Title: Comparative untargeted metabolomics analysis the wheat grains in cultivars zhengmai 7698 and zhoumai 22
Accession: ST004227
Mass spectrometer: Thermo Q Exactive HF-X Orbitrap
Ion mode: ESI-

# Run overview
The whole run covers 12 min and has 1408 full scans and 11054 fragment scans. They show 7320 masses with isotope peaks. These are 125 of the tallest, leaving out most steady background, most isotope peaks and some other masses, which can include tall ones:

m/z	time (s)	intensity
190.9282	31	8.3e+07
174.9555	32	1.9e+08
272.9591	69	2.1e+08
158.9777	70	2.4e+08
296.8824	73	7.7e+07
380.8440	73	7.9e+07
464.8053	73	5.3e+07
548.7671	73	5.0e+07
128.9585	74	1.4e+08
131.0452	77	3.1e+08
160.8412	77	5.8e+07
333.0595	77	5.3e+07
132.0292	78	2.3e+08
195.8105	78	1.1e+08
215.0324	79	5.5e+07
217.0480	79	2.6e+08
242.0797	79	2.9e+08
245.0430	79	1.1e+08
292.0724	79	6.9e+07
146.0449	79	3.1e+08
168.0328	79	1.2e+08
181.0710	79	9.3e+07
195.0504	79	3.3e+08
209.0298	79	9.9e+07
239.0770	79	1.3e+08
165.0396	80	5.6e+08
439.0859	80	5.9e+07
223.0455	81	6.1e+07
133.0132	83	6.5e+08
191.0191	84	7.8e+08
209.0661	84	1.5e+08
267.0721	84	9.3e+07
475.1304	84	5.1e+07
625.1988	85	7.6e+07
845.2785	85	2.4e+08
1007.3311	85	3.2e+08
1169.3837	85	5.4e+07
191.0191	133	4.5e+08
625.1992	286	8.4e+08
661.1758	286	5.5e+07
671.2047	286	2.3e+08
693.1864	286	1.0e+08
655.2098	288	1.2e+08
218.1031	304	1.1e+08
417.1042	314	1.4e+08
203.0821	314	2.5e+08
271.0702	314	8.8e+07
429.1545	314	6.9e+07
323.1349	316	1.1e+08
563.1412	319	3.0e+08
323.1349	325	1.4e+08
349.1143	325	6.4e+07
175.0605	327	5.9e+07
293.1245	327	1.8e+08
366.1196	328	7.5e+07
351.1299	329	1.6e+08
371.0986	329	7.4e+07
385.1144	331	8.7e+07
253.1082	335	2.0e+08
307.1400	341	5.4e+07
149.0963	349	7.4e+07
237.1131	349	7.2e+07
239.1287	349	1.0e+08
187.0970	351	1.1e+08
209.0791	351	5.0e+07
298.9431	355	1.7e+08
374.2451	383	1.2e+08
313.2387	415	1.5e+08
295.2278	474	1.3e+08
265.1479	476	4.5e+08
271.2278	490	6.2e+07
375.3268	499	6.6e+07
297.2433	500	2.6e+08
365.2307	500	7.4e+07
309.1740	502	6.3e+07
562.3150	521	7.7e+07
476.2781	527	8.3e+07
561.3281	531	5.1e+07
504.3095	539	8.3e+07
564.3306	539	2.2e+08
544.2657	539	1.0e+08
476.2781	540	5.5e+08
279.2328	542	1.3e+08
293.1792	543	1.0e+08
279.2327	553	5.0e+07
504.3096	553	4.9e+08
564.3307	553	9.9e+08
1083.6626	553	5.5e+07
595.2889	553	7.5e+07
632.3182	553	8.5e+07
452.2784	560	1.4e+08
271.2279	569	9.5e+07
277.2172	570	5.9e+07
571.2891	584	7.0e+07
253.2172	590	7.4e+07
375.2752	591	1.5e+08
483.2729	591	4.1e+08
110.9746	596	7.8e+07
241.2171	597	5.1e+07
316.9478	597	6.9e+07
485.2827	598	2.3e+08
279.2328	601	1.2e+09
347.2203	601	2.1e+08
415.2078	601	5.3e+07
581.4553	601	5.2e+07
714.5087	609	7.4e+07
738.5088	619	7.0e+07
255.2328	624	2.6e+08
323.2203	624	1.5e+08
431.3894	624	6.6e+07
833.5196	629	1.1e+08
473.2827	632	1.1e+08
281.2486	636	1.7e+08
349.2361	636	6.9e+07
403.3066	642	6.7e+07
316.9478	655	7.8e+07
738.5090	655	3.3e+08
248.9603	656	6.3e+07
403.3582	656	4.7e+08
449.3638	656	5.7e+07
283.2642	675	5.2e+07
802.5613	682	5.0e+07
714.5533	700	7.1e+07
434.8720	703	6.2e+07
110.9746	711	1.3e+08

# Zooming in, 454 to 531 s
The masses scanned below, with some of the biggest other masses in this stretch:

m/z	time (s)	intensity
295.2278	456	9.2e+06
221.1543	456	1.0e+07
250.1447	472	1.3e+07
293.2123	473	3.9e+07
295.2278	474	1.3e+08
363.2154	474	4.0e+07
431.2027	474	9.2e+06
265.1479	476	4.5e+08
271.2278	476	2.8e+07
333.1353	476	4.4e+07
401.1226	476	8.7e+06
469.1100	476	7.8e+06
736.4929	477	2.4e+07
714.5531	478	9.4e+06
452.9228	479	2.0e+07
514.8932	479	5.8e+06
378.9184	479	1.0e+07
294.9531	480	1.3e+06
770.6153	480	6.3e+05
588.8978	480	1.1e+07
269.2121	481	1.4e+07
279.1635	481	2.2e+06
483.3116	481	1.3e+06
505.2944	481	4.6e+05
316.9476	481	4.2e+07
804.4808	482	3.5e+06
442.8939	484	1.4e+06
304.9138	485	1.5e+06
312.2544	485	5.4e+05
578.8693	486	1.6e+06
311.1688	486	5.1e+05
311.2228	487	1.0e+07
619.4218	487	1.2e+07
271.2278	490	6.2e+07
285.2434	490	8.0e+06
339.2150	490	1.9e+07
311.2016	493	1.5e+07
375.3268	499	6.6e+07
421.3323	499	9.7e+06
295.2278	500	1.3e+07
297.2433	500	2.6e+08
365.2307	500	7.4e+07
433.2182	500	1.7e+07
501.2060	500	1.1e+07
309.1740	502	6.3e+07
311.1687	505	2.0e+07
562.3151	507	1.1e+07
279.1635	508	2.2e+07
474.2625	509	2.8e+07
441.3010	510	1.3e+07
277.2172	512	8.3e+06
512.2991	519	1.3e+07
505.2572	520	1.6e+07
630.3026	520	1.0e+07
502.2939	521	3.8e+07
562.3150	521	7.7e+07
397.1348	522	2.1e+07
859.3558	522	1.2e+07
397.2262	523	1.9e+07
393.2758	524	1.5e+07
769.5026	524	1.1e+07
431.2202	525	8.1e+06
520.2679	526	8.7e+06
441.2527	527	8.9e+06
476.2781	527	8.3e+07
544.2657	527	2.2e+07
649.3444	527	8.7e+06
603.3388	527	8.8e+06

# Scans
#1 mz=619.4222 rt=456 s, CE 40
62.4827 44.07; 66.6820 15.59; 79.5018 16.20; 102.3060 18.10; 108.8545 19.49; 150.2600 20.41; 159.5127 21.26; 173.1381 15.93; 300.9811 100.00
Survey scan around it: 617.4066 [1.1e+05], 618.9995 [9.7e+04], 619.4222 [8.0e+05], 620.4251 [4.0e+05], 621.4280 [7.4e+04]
Ion formula probably C36H59O8-. A better scan would help confirm this. Some main peaks are unassigned, so the spectrum may be mixed.

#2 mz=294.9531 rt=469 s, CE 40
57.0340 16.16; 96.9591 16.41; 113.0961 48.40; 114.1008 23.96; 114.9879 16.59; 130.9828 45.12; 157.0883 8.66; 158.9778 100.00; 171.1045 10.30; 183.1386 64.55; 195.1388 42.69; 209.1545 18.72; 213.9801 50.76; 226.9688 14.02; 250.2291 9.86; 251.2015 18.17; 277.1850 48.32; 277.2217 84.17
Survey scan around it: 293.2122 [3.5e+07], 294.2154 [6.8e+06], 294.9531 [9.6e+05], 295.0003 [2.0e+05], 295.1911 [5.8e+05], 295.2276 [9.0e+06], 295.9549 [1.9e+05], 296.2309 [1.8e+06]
Likely inorganic or metal-containing ion. A better scan would help confirm this. Confidence 0.78. The spectrum may be mixed.

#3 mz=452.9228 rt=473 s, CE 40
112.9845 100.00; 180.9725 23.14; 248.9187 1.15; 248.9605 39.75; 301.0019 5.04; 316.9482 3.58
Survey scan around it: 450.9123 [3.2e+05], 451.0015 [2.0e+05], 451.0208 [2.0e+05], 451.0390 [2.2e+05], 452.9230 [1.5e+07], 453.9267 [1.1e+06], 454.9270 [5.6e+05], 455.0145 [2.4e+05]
Likely inorganic or metal-containing ion. Confidence 0.80.

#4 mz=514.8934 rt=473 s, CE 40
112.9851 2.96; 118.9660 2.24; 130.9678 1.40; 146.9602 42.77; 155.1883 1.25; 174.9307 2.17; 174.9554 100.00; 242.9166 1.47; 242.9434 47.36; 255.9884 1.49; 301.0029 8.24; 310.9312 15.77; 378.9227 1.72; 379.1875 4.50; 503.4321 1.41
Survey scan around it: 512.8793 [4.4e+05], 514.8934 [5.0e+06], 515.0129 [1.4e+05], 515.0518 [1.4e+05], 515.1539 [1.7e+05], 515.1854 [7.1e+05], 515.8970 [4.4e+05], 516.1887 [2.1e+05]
Likely inorganic or metal-containing ion. A better scan would help confirm this. Confidence 0.78.

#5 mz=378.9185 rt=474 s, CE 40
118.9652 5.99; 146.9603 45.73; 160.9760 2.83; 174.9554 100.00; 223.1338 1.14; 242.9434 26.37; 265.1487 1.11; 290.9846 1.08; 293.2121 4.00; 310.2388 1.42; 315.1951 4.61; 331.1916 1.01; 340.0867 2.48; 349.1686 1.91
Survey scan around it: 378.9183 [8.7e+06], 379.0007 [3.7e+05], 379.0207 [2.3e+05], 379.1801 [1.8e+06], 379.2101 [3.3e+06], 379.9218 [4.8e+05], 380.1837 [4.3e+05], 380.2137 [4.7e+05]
Likely inorganic or metal-containing ion. Confidence 0.80.

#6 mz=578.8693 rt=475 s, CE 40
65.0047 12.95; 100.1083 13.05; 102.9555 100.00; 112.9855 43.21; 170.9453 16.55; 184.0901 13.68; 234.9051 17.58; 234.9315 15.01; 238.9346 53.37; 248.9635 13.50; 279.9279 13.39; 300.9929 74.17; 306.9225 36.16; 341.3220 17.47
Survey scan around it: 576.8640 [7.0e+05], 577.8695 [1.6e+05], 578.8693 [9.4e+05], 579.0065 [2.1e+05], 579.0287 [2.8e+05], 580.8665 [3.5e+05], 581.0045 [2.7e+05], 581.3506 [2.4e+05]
Likely inorganic or metal-containing ion. Confidence 0.80.

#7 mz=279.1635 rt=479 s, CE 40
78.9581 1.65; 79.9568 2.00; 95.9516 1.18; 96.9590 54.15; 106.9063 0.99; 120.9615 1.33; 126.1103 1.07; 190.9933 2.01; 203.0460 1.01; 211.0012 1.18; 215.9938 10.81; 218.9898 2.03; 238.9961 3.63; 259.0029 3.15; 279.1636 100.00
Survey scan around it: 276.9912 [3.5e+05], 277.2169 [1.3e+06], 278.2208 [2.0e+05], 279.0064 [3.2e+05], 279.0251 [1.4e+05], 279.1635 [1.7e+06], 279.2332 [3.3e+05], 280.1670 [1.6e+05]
Ranked ion formulas (unconfirmed): C13H27O4S- 0.13.

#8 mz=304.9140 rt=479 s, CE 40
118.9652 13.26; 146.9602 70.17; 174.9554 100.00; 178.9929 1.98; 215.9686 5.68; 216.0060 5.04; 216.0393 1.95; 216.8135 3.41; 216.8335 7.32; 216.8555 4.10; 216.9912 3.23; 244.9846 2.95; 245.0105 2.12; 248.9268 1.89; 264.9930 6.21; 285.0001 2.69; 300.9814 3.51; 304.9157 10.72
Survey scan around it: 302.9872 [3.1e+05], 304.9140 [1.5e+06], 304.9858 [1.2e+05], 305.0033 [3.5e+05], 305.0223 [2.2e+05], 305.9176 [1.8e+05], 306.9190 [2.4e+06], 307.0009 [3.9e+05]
Likely inorganic or metal-containing ion. Confidence 0.80.

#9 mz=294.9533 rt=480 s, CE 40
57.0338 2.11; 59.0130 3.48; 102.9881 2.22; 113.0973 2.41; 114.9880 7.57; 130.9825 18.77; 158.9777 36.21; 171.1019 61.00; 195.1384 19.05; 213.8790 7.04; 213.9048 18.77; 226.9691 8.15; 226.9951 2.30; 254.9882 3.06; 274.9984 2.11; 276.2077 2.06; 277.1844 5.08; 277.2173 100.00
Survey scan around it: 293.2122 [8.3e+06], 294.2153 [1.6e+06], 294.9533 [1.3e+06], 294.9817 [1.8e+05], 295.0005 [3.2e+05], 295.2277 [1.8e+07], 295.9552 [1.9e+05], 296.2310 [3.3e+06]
Likely inorganic or metal-containing ion. A better scan would help confirm this. Confidence 0.78. The spectrum may be mixed.

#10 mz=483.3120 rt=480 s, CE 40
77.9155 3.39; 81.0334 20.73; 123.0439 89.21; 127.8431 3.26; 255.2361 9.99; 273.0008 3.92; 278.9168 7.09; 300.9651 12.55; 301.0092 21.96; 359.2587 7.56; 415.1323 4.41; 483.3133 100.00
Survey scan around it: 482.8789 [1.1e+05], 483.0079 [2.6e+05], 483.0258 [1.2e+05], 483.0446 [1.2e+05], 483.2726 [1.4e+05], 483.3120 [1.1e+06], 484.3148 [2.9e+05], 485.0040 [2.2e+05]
Ranked ion formulas (unconfirmed): C30H43O5- 0.43.

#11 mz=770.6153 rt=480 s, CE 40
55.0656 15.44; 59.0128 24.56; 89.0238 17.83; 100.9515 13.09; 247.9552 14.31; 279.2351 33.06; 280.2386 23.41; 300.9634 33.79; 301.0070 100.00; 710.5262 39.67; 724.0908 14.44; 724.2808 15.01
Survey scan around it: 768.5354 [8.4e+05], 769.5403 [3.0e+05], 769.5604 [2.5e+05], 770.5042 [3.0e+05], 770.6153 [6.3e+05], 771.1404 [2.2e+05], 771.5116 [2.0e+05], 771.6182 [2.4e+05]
Ion formula probably C44H84NO9-. Some main peaks are unassigned, so the spectrum may be mixed.

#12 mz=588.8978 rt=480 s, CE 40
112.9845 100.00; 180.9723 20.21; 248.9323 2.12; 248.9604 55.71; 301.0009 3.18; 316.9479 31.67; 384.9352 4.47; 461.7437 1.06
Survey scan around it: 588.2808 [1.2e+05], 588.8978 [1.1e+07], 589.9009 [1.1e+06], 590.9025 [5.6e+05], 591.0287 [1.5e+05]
Likely inorganic or metal-containing ion. Confidence 0.80.

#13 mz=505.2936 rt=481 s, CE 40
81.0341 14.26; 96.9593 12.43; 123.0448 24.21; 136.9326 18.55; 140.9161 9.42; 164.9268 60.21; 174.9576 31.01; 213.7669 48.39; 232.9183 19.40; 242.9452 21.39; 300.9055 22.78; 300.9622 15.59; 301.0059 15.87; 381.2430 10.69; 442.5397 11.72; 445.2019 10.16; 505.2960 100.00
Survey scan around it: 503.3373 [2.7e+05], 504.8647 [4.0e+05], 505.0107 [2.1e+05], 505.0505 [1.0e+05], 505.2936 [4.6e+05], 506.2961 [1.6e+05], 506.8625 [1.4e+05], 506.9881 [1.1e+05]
Not annotated. The spectrum may be mixed.

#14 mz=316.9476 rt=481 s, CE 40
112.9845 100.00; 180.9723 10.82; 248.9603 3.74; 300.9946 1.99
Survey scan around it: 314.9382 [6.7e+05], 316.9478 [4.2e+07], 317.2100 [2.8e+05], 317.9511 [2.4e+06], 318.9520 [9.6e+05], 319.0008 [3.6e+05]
Probably not a sample metabolite as such: salt cluster ion, C5HO6F6Na2-. Confidence 0.95.

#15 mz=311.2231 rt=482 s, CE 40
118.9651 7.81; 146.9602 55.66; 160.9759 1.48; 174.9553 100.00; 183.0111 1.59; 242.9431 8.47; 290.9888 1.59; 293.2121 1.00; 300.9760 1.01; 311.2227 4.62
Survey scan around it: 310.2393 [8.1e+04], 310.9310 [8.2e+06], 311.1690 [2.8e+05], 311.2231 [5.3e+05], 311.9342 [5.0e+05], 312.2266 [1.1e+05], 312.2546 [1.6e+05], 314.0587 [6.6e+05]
Ion formula probably C18H31O4-. This ion alone may not settle the call. Some main peaks are unassigned, so the spectrum may be mixed. The spectrum may be mixed.

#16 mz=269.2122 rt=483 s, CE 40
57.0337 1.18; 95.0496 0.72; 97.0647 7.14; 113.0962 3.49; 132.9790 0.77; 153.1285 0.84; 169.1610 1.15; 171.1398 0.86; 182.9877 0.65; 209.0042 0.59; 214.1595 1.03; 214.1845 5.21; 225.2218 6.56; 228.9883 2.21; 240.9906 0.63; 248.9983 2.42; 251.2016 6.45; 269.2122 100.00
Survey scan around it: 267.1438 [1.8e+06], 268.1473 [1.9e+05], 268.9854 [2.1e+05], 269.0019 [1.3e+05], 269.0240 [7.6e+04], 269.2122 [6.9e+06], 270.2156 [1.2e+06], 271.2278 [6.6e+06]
Losses from the precursor: CO2 to 225.2218.

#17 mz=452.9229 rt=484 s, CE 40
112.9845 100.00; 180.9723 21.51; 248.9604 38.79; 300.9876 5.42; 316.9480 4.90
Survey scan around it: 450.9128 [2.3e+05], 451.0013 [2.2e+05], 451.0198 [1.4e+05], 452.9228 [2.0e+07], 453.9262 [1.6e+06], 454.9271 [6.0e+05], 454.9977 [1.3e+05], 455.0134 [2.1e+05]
Likely inorganic or metal-containing ion. Confidence 0.80.

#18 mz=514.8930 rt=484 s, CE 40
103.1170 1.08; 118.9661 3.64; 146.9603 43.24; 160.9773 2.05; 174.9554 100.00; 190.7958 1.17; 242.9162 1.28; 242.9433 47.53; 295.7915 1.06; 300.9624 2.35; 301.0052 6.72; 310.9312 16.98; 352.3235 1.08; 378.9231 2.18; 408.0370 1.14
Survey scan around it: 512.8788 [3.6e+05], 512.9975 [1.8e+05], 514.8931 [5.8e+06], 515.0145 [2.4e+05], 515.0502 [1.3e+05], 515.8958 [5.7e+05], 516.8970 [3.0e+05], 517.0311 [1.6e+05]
Likely inorganic or metal-containing ion. A better scan would help confirm this. Confidence 0.78.

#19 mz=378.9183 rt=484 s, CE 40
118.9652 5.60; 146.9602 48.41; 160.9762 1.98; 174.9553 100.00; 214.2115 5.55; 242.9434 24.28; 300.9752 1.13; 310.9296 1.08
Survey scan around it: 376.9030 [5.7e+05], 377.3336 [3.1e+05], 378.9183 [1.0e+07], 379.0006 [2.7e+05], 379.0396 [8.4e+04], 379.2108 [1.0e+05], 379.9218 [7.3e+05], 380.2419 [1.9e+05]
Likely inorganic or metal-containing ion. Confidence 0.80.

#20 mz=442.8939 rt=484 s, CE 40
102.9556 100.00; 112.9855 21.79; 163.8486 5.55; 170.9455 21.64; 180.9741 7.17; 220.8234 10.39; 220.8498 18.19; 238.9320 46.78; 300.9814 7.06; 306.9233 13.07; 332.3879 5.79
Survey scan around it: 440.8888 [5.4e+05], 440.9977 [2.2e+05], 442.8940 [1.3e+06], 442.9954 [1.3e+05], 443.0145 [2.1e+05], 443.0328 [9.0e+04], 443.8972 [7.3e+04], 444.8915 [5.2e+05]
Likely inorganic or metal-containing ion. Confidence 0.80.

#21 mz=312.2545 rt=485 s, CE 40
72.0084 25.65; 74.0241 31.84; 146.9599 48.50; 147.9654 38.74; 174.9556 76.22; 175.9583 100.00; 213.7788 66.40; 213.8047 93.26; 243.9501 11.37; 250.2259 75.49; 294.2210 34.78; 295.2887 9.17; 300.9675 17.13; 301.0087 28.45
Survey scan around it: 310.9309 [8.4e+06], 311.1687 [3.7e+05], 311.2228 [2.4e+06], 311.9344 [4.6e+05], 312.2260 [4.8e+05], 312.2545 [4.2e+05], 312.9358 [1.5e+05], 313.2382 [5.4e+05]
No confident match or formula. The spectrum may be mixed.

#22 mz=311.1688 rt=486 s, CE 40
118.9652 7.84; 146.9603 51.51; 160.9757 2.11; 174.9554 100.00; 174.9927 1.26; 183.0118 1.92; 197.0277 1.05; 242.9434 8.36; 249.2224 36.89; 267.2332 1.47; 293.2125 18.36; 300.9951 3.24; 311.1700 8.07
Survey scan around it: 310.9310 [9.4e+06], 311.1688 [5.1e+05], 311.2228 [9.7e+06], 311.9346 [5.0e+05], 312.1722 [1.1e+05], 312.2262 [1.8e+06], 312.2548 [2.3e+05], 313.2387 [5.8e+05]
Ion formula probably C17H27O3S-. Some main peaks are unassigned, so the spectrum may be mixed. The spectrum may be mixed.

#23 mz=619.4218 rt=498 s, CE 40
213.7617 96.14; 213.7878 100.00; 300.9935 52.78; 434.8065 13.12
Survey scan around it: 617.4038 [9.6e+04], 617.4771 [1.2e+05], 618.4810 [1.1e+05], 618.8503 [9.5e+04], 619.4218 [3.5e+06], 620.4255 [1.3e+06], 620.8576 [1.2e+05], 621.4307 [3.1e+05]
Ion formula probably C36H59O8-. Some main peaks are unassigned, so the spectrum may be mixed.

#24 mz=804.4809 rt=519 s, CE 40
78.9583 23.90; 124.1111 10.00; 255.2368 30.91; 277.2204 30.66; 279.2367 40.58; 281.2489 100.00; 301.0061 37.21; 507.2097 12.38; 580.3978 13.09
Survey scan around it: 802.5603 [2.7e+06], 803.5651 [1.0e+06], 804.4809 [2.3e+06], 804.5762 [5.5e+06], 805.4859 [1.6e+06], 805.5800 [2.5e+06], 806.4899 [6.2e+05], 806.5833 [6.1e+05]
Ion formula probably C42H72NNaO10P-. This ion alone may not settle the call. The spectrum may be mixed.

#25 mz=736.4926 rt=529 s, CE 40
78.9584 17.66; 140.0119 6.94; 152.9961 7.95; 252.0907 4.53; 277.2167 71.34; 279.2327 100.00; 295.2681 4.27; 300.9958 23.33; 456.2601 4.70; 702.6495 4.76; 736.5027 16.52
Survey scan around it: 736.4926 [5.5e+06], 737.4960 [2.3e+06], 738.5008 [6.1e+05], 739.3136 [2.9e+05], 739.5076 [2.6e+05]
Fragments are those of a phosphatidylethanolamine. Mass fits PE 18:2_18:3, C41H72NO8P, as [M-H]-. Chain lengths come from the fragments; sn-positions and double-bond positions are open.
Assigned peaks:
- m/z 78.9584 O3P-

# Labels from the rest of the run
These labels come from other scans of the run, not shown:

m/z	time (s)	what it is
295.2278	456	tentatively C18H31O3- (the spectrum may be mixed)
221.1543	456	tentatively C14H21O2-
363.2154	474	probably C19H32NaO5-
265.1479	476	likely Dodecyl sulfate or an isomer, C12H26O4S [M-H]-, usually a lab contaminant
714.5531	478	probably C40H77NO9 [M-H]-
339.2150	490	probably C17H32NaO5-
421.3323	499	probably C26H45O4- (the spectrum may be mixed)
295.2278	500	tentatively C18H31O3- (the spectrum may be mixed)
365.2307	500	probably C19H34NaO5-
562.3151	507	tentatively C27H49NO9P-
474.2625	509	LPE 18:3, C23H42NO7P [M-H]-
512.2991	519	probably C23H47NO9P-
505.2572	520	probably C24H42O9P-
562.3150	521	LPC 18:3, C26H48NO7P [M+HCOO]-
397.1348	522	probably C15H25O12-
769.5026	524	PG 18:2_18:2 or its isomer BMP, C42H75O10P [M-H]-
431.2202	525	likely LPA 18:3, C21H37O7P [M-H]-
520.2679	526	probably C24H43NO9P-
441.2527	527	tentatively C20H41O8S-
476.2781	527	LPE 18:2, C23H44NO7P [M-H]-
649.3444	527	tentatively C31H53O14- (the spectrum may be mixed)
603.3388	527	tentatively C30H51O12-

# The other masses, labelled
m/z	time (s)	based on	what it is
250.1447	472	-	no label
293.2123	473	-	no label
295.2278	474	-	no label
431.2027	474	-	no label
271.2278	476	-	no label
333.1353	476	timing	probably [M-H+HCOONa]- of the molecule that gives 265.1479 (likely Dodecyl sulfate or an isomer), usually a lab contaminant
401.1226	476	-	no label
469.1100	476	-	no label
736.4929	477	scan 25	PE 18:2_18:3, C41H72NO8P [M-H]-
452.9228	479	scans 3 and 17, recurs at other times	probably an inorganic or metal-containing ion (perhaps background, or a peak's tail)
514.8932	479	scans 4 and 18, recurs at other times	probably an inorganic or metal-containing ion (perhaps background, or a peak's tail)
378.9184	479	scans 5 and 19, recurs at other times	probably an inorganic or metal-containing ion (perhaps background, or a peak's tail)
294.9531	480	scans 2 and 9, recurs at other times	probably an inorganic or metal-containing ion (perhaps background, or a peak's tail)
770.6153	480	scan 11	tentatively C44H84NO9- (the spectrum may be mixed)
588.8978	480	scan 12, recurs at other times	probably an inorganic or metal-containing ion (perhaps background, or a peak's tail)
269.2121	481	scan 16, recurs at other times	no label (perhaps background, or a peak's tail)
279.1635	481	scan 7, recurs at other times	no label (perhaps background, or a peak's tail)
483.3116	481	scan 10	no label
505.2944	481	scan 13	no label
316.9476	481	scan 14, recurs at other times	probably a salt cluster ion (perhaps background, or a peak's tail)
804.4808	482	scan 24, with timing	probably [M-H+HCOONa]- of the molecule that gives 736.4929 (PE 18:2_18:3)
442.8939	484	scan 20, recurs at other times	probably an inorganic or metal-containing ion (perhaps background, or a peak's tail)
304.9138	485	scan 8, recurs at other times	probably an inorganic or metal-containing ion (perhaps background, or a peak's tail)
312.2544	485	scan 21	no label
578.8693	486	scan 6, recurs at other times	probably an inorganic or metal-containing ion (perhaps background, or a peak's tail)
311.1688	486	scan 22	tentatively C17H27O3S- (the spectrum may be mixed)
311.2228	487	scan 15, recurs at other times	tentatively C18H31O4- (the spectrum may be mixed) (perhaps background, or a peak's tail)
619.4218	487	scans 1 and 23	tentatively C36H59O8- (the spectrum may be mixed)
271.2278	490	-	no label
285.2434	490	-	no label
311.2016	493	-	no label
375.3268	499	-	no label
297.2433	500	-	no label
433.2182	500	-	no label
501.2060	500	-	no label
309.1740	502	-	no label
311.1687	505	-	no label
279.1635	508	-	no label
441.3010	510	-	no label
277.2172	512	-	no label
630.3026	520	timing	probably [M+HCOO+HCOONa]- of the molecule that gives 562.3150 (LPC 18:3)
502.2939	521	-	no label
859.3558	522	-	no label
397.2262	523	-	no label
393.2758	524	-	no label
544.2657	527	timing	probably [M-H+HCOONa]- of the molecule that gives 476.2781 (LPE 18:2)

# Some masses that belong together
- At 476 s, 2 masses probably come from one molecule, likely Dodecyl sulfate or an isomer (C12H26O4S), usually a lab contaminant: 265.1479 [M-H]- and 333.1353 [M-H+HCOONa]-.
- At 477 s, 2 masses probably come from one molecule, PE 18:2_18:3 (C41H72NO8P): 736.4929 [M-H]- and 804.4808 [M-H+HCOONa]-.
- At 521 s, 2 masses probably come from one molecule, LPC 18:3 (C26H48NO7P): 562.3150 [M+HCOO]- and 630.3026 [M+HCOO+HCOONa]-.
- At 527 s, 2 masses probably come from one molecule, LPE 18:2 (C23H44NO7P): 476.2781 [M-H]- and 544.2657 [M-H+HCOONa]-.